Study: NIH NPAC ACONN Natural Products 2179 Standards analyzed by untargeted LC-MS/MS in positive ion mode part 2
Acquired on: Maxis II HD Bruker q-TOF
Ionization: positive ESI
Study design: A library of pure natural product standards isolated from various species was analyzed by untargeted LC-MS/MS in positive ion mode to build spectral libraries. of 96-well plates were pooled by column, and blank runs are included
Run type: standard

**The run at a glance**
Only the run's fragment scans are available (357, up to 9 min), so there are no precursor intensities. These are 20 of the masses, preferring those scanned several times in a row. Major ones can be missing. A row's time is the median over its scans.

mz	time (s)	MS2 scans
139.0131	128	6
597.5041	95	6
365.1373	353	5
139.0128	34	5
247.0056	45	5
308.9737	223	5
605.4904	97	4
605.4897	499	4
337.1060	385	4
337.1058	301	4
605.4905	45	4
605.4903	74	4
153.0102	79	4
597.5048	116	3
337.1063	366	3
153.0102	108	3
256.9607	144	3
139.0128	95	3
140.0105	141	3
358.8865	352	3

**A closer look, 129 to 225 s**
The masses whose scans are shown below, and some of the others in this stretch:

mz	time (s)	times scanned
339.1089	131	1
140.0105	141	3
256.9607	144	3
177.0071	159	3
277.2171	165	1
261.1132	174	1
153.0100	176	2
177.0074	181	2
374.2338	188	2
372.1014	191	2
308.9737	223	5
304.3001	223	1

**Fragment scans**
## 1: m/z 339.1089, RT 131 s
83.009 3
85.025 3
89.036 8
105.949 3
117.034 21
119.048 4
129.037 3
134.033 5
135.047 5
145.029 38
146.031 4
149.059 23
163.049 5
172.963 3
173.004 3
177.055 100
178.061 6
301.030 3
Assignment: The ion is C16H19O8+. (p = 0.99) Likely class: Cinnamic acids and derivatives.

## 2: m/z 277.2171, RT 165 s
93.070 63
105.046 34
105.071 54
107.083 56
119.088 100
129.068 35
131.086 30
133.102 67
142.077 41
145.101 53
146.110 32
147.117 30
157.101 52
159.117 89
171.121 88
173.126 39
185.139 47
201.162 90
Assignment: The ion is C18H29O2+. (p = 0.97).
Structure candidates for C18H28O2 [M+H]+, most likely first:
Bolandiol, CC12CCC3C4CCC(O)C=C4CCC3C1CCC2O: 10%
CC12CCC3C4CCC(O)CC4CCC3C1CC(=O)C2: 6%
19-Nor-5-androstenediol, CC12CCC3C4CCC(O)CC4=CCC3C1CCC2O: 5%
19 norandrosterone, CC12CCC3C4CCC(O)CC4CCC3C1CCC2=O: 3%
something else: 76%

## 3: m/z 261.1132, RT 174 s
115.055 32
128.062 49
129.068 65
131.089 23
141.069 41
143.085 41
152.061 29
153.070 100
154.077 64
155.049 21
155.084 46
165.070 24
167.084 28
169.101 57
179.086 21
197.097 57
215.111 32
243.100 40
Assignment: The ion is C15H17O4+. (p = 1.00)

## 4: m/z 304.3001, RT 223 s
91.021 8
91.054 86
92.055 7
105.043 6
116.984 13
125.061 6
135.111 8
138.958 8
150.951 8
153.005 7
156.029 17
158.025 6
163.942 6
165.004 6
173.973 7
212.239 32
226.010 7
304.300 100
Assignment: The ion is C21H38N+. (p = 0.92) Likely class: Benzene and substituted derivatives.

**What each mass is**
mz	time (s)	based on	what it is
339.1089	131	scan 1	C16H19O8+
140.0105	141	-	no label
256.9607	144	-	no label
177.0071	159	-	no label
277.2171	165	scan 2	C18H29O2+
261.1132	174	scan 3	C15H17O4+
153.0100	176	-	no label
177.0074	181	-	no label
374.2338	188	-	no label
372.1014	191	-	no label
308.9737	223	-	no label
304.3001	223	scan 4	C21H38N+